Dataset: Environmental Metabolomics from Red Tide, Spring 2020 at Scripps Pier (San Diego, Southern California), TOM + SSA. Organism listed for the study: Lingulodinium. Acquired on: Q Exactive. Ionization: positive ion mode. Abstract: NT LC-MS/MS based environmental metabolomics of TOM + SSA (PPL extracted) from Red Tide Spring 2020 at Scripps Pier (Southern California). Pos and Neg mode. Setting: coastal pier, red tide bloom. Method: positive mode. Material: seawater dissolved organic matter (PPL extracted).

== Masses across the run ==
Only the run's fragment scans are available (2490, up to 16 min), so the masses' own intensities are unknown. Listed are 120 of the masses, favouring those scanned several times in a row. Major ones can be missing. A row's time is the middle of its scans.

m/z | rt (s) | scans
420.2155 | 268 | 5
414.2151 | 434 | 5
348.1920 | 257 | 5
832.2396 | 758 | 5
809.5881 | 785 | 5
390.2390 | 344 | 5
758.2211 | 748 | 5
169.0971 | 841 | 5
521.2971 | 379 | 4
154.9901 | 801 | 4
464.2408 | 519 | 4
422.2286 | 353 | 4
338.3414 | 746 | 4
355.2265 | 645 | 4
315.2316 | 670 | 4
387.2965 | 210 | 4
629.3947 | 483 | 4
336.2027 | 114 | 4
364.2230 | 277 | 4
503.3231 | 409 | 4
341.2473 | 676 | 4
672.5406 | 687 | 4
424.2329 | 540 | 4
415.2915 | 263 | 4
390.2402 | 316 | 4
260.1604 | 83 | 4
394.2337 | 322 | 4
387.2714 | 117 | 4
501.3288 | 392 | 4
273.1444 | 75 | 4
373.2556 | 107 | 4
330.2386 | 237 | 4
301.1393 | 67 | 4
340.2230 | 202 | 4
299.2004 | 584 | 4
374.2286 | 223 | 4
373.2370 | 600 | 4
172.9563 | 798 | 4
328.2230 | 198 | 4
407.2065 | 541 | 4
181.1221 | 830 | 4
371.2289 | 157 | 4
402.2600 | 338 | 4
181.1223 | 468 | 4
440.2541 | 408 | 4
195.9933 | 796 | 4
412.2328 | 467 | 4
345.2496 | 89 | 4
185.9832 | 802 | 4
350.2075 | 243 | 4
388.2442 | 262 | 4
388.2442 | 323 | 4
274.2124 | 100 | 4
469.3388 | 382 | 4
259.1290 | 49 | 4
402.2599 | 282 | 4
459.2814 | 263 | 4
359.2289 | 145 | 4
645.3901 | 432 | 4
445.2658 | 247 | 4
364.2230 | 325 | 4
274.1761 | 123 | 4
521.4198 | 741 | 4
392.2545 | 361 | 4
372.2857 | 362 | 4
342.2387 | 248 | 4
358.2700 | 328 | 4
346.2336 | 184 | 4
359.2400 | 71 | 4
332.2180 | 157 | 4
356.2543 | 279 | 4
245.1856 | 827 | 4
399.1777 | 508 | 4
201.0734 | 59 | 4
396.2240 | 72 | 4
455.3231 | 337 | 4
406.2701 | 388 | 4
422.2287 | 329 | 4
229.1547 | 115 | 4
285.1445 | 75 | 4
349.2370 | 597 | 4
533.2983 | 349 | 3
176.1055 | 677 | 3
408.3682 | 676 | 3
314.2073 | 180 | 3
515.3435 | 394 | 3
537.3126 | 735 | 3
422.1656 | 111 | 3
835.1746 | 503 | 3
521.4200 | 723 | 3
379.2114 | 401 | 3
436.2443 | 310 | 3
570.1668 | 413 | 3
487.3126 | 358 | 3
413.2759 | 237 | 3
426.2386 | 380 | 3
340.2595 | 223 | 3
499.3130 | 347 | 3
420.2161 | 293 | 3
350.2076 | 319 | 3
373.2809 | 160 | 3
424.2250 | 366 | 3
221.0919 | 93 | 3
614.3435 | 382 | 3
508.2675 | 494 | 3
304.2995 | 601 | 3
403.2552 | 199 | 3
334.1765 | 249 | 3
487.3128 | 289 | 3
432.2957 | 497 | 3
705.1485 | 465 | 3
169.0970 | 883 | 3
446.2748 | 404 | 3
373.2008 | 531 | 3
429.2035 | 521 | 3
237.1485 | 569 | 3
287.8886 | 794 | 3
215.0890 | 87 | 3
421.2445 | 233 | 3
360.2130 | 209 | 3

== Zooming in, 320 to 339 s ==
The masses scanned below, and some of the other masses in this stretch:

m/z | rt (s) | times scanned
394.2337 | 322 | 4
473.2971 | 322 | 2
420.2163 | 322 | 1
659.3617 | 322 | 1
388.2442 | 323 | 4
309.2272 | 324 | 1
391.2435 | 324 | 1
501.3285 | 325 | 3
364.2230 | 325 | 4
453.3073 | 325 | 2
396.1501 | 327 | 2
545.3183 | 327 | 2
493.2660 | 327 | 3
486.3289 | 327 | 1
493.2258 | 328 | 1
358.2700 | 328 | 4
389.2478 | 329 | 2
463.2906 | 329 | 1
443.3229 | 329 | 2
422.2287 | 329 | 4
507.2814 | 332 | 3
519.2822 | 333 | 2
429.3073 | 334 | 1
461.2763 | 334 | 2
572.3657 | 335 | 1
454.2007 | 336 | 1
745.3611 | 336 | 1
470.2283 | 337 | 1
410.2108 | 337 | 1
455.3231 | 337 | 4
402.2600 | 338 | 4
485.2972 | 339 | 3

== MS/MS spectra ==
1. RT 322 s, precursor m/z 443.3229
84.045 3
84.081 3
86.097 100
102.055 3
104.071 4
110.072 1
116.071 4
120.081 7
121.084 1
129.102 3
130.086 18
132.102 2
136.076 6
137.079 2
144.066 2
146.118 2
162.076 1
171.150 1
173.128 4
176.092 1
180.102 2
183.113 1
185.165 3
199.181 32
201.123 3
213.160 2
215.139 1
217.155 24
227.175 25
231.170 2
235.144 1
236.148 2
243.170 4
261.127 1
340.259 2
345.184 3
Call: Level 3: related to the [M+H]+ ion of isoleucylisoleucyllysine, CCC(C)C(N)C(=O)NC(C(=O)NC(CCCCN)C(=O)O)C(C)CC, with +C4H6O (+70.0419 Da). Ion C22H43N4O5+, neutral C22H42N4O5. The scaffold is a hypothesis.
Peak formulas, by exact mass:
84.045 C4H6NO+
84.081 C5H10N+
86.097 C5H12N+
102.055 C4H8NO2+
110.072 C5H8N3+
116.071 C5H10NO2+
129.102 C6H13N2O+
130.086 C6H12NO2+
136.076 C8H10NO+
171.150 C9H19N2O+
183.113 C9H15N2O2+
199.181 C11H23N2O+
217.155 C10H21N2O3+
227.175 C12H23N2O2+

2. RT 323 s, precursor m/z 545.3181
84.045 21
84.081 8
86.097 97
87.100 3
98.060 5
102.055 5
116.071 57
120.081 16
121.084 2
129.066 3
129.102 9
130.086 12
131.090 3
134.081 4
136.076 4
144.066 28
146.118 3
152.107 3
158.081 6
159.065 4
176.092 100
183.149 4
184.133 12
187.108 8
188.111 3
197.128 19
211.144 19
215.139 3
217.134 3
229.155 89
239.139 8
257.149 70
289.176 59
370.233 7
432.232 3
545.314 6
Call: Likely formula C25H44N4O9 ([M+H]+, ion C25H45N4O9+). (p = 0.94).
Peak formulas, by exact mass:
84.045 C4H6NO+
84.081 C5H10N+
86.097 C5H12N+
98.060 C5H8NO+
102.055 C4H8NO2+
116.071 C5H10NO2+
129.102 C6H13N2O+
130.086 C6H12NO2+
136.076 C8H10NO+
144.066 C6H10NO3+
158.081 C7H12NO3+
176.092 C7H14NO4+
183.149 C10H19N2O+
184.133 C10H18NO2+
187.108 C8H15N2O3+
197.128 C10H17N2O2+
211.144 C11H19N2O2+
229.155 C11H21N2O3+
239.139 C12H19N2O3+
257.149 C12H21N2O4+
289.176 C13H25N2O5+
370.233 C18H32N3O5+ (C7H13NO4 lost)
545.314 C25H45N4O9+ precursor

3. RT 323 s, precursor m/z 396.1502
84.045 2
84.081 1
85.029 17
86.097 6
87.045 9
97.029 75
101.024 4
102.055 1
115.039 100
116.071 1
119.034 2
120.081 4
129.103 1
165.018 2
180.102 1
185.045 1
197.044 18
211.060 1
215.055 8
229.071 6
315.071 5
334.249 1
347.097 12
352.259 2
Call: Ion formula C15H26NO11+; adduct and structure open. (p = 0.98).
Peak formulas, by exact mass:
85.029 C4H5O2+
87.045 C4H7O2+
97.029 C5H5O2+
101.024 C4H5O3+
115.039 C5H7O3+
197.044 C9H9O5+
215.055 C9H11O6+ (C6H15NO5 lost)
229.071 C10H13O6+ (C5H13NO5 lost)
315.071 C13H15O9+
347.097 C14H19O10+

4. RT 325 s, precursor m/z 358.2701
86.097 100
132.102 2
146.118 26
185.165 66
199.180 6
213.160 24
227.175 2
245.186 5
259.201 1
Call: Likely formula C18H35N3O4 ([M+H]+, ion C18H36N3O4+). (p = 0.98). Class: Polypeptides.
Peak formulas, by exact mass:
86.097 C5H12N+
146.118 C7H16NO2+
185.165 C10H21N2O+ (C8H15NO3 lost)
199.180 C11H23N2O+ (C7H13NO3 lost)
213.160 C11H21N2O2+ (C7H15NO2 lost)
245.186 C12H25N2O3+ (C6H11NO lost)

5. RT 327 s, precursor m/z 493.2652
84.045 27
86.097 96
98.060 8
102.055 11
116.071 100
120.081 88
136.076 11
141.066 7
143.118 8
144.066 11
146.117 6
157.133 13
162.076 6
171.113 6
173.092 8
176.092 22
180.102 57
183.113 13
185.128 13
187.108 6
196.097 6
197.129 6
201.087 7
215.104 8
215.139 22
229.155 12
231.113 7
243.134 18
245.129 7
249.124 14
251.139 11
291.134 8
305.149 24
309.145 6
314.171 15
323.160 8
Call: Ion formula probably C24H37N4O7+. (p = 0.51).
Peak formulas, by exact mass:
84.045 C4H6NO+
86.097 C5H12N+
98.060 C5H8NO+
102.055 C4H8NO2+
116.071 C5H10NO2+
136.076 C8H10NO+
141.066 C6H9N2O2+
143.118 C7H15N2O+
144.066 C6H10NO3+
146.117 C7H16NO2+
157.133 C8H17N2O+
162.076 C6H12NO4+
171.113 C8H15N2O2+
173.092 C7H13N2O3+
176.092 C7H14NO4+
180.102 C10H14NO2+
183.113 C9H15N2O2+
185.128 C9H17N2O2+
187.108 C8H15N2O3+
196.097 C10H14NO3+
197.129 C10H17N2O2+
201.087 C8H13N2O4+
215.104 C9H15N2O4+
215.139 C10H19N2O3+
229.155 C11H21N2O3+
231.113 C13H15N2O2+
243.134 C11H19N2O4+
245.129 C14H17N2O2+
249.124 C13H17N2O3+
251.139 C13H19N2O3+
291.134 C15H19N2O4+
305.149 C16H21N2O4+ (C8H16N2O3 lost)
309.145 C15H21N2O5+ (C9H16N2O2 lost)
314.171 C14H24N3O5+ (C10H13NO2 lost)
323.160 C16H23N2O5+ (C8H14N2O2 lost)

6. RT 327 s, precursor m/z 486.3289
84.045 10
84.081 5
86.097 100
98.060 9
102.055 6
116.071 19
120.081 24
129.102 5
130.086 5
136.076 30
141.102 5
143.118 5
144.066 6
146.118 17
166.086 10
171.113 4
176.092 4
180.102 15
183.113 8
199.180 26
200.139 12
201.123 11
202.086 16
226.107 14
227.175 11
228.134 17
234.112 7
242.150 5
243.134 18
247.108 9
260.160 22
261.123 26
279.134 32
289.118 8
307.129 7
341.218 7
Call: Likely formula C23H43N5O6 ([M+H]+, ion C23H44N5O6+). A better scan would help confirm this. (p = 0.84).
Peak formulas, by exact mass:
84.045 C4H6NO+
84.081 C5H10N+
86.097 C5H12N+
98.060 C5H8NO+
102.055 C4H8NO2+
116.071 C5H10NO2+
129.102 C6H13N2O+
130.086 C6H12NO2+
136.076 C8H10NO+
141.102 C7H13N2O+
143.118 C7H15N2O+
144.066 C6H10NO3+
146.118 C7H16NO2+
166.086 C9H12NO2+
176.092 C7H14NO4+
180.102 C10H14NO2+
183.113 C9H15N2O2+
199.180 C11H23N2O+
200.139 C9H18N3O2+
201.123 C9H17N2O3+
202.086 C12H12NO2+
226.107 C11H16NO4+
227.175 C12H23N2O2+
228.134 C10H18N3O3+
234.112 C13H16NO3+
242.150 C11H20N3O3+
243.134 C11H19N2O4+
247.108 C13H15N2O3+
260.160 C11H22N3O4+
261.123 C14H17N2O3+
341.218 C16H29N4O4+ (C7H15NO2 lost)

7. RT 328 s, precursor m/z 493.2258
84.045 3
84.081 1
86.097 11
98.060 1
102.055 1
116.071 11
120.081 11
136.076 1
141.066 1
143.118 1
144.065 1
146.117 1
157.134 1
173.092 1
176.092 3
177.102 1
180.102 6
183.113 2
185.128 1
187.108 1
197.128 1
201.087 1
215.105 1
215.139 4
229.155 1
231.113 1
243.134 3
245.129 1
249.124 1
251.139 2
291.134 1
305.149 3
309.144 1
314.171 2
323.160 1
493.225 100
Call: Low-mass fragments fit 173.092 C7H13N2O3+, 157.134 C8H17N2O+, 146.117 C7H16NO2+, 144.065 C6H10NO3+, 143.118 C7H15N2O+, 141.066 C6H9N2O2+, 136.076 C8H10NO+, 116.071 C5H10NO2+, 102.055 C4H8NO2+, 98.060 C5H8NO+, 86.097 C5H12N+, 84.081 C5H10N+, 84.045 C4H6NO+. Possible markers: 86.097 (leucine or isoleucine immonium), 84.045 (glutamate or glutamine fragment).

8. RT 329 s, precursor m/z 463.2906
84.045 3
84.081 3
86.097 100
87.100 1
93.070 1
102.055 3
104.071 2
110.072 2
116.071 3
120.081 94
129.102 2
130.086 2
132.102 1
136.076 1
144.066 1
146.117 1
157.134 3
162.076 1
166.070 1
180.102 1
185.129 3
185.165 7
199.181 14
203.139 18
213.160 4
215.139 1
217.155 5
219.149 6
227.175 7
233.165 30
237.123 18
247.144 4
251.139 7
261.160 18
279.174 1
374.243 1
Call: Likely formula C24H38N4O5 ([M+H]+, ion C24H39N4O5+). (p = 0.96).
Peak formulas, by exact mass:
86.097 C5H12N+
185.165 C10H21N2O+
199.181 C11H23N2O+
203.139 C9H19N2O3+
217.155 C10H21N2O3+
219.149 C13H19N2O+
227.175 C12H23N2O2+
233.165 C14H21N2O+
237.123 C12H17N2O3+
247.144 C14H19N2O2+
251.139 C13H19N2O3+
261.160 C15H21N2O2+

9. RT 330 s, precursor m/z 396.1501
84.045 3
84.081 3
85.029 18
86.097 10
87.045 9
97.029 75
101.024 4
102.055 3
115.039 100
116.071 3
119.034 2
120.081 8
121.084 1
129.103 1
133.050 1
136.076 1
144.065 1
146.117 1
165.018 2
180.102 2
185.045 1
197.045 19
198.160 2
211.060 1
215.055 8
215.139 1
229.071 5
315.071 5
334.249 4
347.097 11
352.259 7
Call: Ion formula C15H26NO11+; adduct and structure open. (p = 0.98).
Peak formulas, by exact mass:
85.029 C4H5O2+
87.045 C4H7O2+
97.029 C5H5O2+
101.024 C4H5O3+
115.039 C5H7O3+
197.045 C9H9O5+
215.055 C9H11O6+ (C6H15NO5 lost)
229.071 C10H13O6+ (C5H13NO5 lost)
315.071 C13H15O9+
347.097 C14H19O10+

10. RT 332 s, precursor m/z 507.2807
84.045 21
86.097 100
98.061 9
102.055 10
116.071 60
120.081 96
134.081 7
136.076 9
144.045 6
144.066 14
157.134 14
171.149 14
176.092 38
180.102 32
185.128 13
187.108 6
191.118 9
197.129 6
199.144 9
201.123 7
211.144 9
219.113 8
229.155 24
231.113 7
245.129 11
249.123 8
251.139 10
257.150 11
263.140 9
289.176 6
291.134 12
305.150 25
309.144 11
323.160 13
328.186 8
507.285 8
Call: Likely formula C25H38N4O7 ([M+H]+, ion C25H39N4O7+). A better scan would help confirm this. (p = 0.91).
Peak formulas, by exact mass:
84.045 C4H6NO+
86.097 C5H12N+
98.061 C5H8NO+
102.055 C4H8NO2+
116.071 C5H10NO2+
134.081 C5H12NO3+
136.076 C8H10NO+
144.045 C9H6NO+
144.066 C6H10NO3+
157.134 C8H17N2O+
171.149 C9H19N2O+
176.092 C7H14NO4+
180.102 C10H14NO2+
185.128 C9H17N2O2+
187.108 C8H15N2O3+
191.118 C11H15N2O+
197.129 C10H17N2O2+
199.144 C10H19N2O2+
201.123 C9H17N2O3+
211.144 C11H19N2O2+
219.113 C12H15N2O2+
229.155 C11H21N2O3+
231.113 C13H15N2O2+
245.129 C14H17N2O2+
249.123 C13H17N2O3+
251.139 C13H19N2O3+
257.150 C12H21N2O4+
263.140 C14H19N2O3+
289.176 C13H25N2O5+
291.134 C15H19N2O4+
305.150 C16H21N2O4+
309.144 C15H21N2O5+ (C10H18N2O2 lost)
323.160 C16H23N2O5+ (C9H16N2O2 lost)
328.186 C15H26N3O5+ (C10H13NO2 lost)
507.285 C25H39N4O7+ precursor

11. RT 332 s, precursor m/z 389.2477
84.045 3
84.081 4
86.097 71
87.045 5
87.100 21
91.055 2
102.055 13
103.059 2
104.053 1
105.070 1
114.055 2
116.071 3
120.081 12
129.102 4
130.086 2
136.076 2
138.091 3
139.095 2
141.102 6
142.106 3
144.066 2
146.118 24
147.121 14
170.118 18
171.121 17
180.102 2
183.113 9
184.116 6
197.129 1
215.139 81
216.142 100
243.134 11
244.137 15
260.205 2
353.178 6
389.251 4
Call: Likely formula C18H33N3O6 ([M+H]+, ion C18H34N3O6+). (p = 0.89) Class: Polypeptides. What was isolated is the M+1 isotope of that ion.

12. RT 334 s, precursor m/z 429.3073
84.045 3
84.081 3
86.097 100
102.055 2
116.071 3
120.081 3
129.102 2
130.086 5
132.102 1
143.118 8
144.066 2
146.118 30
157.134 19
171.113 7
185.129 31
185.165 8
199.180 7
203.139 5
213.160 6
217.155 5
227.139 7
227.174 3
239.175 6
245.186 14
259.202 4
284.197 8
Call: Likely formula C21H40N4O5 ([M+H]+, ion C21H41N4O5+). (p = 0.87).
Peak formulas, by exact mass:
86.097 C5H12N+
130.086 C6H12NO2+
143.118 C7H15N2O+
146.118 C7H16NO2+
157.134 C8H17N2O+
171.113 C8H15N2O2+
185.129 C9H17N2O2+
185.165 C10H21N2O+
199.180 C11H23N2O+
203.139 C9H19N2O3+
213.160 C11H21N2O2+
217.155 C10H21N2O3+
227.139 C11H19N2O3+
239.175 C13H23N2O2+ (C8H18N2O3 lost)
245.186 C12H25N2O3+ (C9H16N2O2 lost)
284.197 C14H26N3O3+ (C7H15NO2 lost)

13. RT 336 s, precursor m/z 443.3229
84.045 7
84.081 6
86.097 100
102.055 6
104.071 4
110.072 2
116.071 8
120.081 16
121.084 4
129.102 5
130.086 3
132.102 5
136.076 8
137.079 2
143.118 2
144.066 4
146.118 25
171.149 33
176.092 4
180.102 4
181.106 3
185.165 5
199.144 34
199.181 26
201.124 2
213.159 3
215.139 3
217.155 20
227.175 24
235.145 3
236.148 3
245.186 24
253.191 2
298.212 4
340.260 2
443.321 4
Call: Likely formula C22H42N4O5 ([M+H]+, ion C22H43N4O5+). (p = 0.99).
Peak formulas, by exact mass:
84.045 C4H6NO+
84.081 C5H10N+
86.097 C5H12N+
102.055 C4H8NO2+
116.071 C5H10NO2+
129.102 C6H13N2O+
132.102 C6H14NO2+
136.076 C8H10NO+
146.118 C7H16NO2+
171.149 C9H19N2O+
176.092 C7H14NO4+
180.102 C10H14NO2+
185.165 C10H21N2O+
199.144 C10H19N2O2+
199.181 C11H23N2O+
217.155 C10H21N2O3+
227.175 C12H23N2O2+
245.186 C12H25N2O3+ (C10H18N2O2 lost)
298.212 C15H28N3O3+ (C7H15NO2 lost)
443.321 C22H43N4O5+ precursor

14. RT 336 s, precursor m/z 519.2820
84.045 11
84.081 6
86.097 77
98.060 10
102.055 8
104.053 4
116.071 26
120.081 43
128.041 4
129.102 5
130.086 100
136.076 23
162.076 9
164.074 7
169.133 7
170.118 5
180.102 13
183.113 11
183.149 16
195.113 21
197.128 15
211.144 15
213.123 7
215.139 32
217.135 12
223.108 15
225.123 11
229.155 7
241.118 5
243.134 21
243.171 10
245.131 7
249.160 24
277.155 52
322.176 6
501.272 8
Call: Low-mass fragments fit 170.118 C9H16NO2+, 169.133 C9H17N2O+, 162.076 C6H12NO4+, 136.076 C8H10NO+, 130.086 C6H12NO2+, 129.102 C6H13N2O+, 116.071 C5H10NO2+, 102.055 C4H8NO2+, 98.060 C5H8NO+, 86.097 C5H12N+, 84.081 C5H10N+, 84.045 C4H6NO+. Possible markers: 136.076 (tyrosine immonium), 86.097 (leucine or isoleucine immonium). Tentative formulas, best first: C26H39N4O7+ 0.10.

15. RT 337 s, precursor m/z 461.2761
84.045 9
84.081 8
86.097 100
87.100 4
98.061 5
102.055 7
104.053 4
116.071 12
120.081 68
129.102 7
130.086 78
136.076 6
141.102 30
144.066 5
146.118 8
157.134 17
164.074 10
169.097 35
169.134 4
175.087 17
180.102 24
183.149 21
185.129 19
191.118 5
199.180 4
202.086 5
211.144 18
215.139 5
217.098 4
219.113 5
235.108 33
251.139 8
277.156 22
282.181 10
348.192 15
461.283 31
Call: Likely formula C24H36N4O5 ([M+H]+, ion C24H37N4O5+). (p = 0.90). Class: Polypeptides.
Structure candidates for C24H36N4O5 [M+H]+, most likely first:
10% COC(=O)C(Cc1ccccc1)NC(=O)C(C)NC(=O)C1CCCN1C(=O)C(N)CC(C)C (in silico)
5% CCC(C)C(N)C(=O)N1CCCC1C(=O)NC(C)C(=O)NC(Cc1ccccc1)C(=O)OC (in silico)
85% something else
Peak formulas, by exact mass:
84.045 C4H6NO+
84.081 C5H10N+
86.097 C5H12N+
98.061 C5H8NO+
102.055 C4H8NO2+
116.071 C5H10NO2+
129.102 C6H13N2O+
130.086 C6H12NO2+
136.076 C8H10NO+
141.102 C7H13N2O+
144.066 C6H10NO3+
146.118 C7H16NO2+
157.134 C8H17N2O+
169.097 C8H13N2O2+
175.087 C10H11N2O+
180.102 C10H14NO2+
183.149 C10H19N2O+
185.129 C9H17N2O2+
191.118 C11H15N2O+
199.180 C11H23N2O+
202.086 C12H12NO2+
211.144 C11H19N2O2+
215.139 C10H19N2O3+
219.113 C12H15N2O2+
235.108 C12H15N2O3+
251.139 C13H19N2O3+
277.156 C15H21N2O3+ (C9H16N2O2 lost)
282.181 C14H24N3O3+ (C10H13NO2 lost)
348.192 C18H26N3O4+ (C6H11NO lost)

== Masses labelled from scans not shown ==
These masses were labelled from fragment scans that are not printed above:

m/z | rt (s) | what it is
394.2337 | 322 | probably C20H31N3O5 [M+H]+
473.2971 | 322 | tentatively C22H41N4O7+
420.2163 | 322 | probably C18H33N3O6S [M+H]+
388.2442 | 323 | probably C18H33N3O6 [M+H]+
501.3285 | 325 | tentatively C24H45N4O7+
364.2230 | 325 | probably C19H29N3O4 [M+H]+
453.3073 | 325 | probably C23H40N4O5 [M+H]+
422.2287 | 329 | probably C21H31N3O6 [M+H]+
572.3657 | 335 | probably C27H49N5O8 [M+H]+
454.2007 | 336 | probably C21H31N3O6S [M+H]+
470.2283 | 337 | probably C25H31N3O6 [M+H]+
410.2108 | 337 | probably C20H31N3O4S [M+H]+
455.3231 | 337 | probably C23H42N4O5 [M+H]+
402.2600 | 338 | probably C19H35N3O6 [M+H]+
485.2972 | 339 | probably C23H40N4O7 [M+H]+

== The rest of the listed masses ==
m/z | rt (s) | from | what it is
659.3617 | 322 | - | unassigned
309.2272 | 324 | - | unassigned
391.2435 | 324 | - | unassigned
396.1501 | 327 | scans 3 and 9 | C15H26NO11+
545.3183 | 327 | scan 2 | probably C25H44N4O9 [M+H]+
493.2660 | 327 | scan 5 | tentatively C24H37N4O7+
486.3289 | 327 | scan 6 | probably C23H43N5O6 [M+H]+
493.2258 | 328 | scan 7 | unassigned
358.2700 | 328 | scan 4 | probably C18H35N3O4 [M+H]+
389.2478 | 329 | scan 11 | perhaps an isotope peak of C18H34N3O6+
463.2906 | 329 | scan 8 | probably C24H38N4O5 [M+H]+
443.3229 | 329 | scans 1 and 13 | probably C22H42N4O5 [M+H]+
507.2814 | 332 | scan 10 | probably C25H38N4O7 [M+H]+
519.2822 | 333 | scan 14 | unassigned
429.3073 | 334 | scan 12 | probably C21H40N4O5 [M+H]+
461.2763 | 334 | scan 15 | probably C24H36N4O5 [M+H]+
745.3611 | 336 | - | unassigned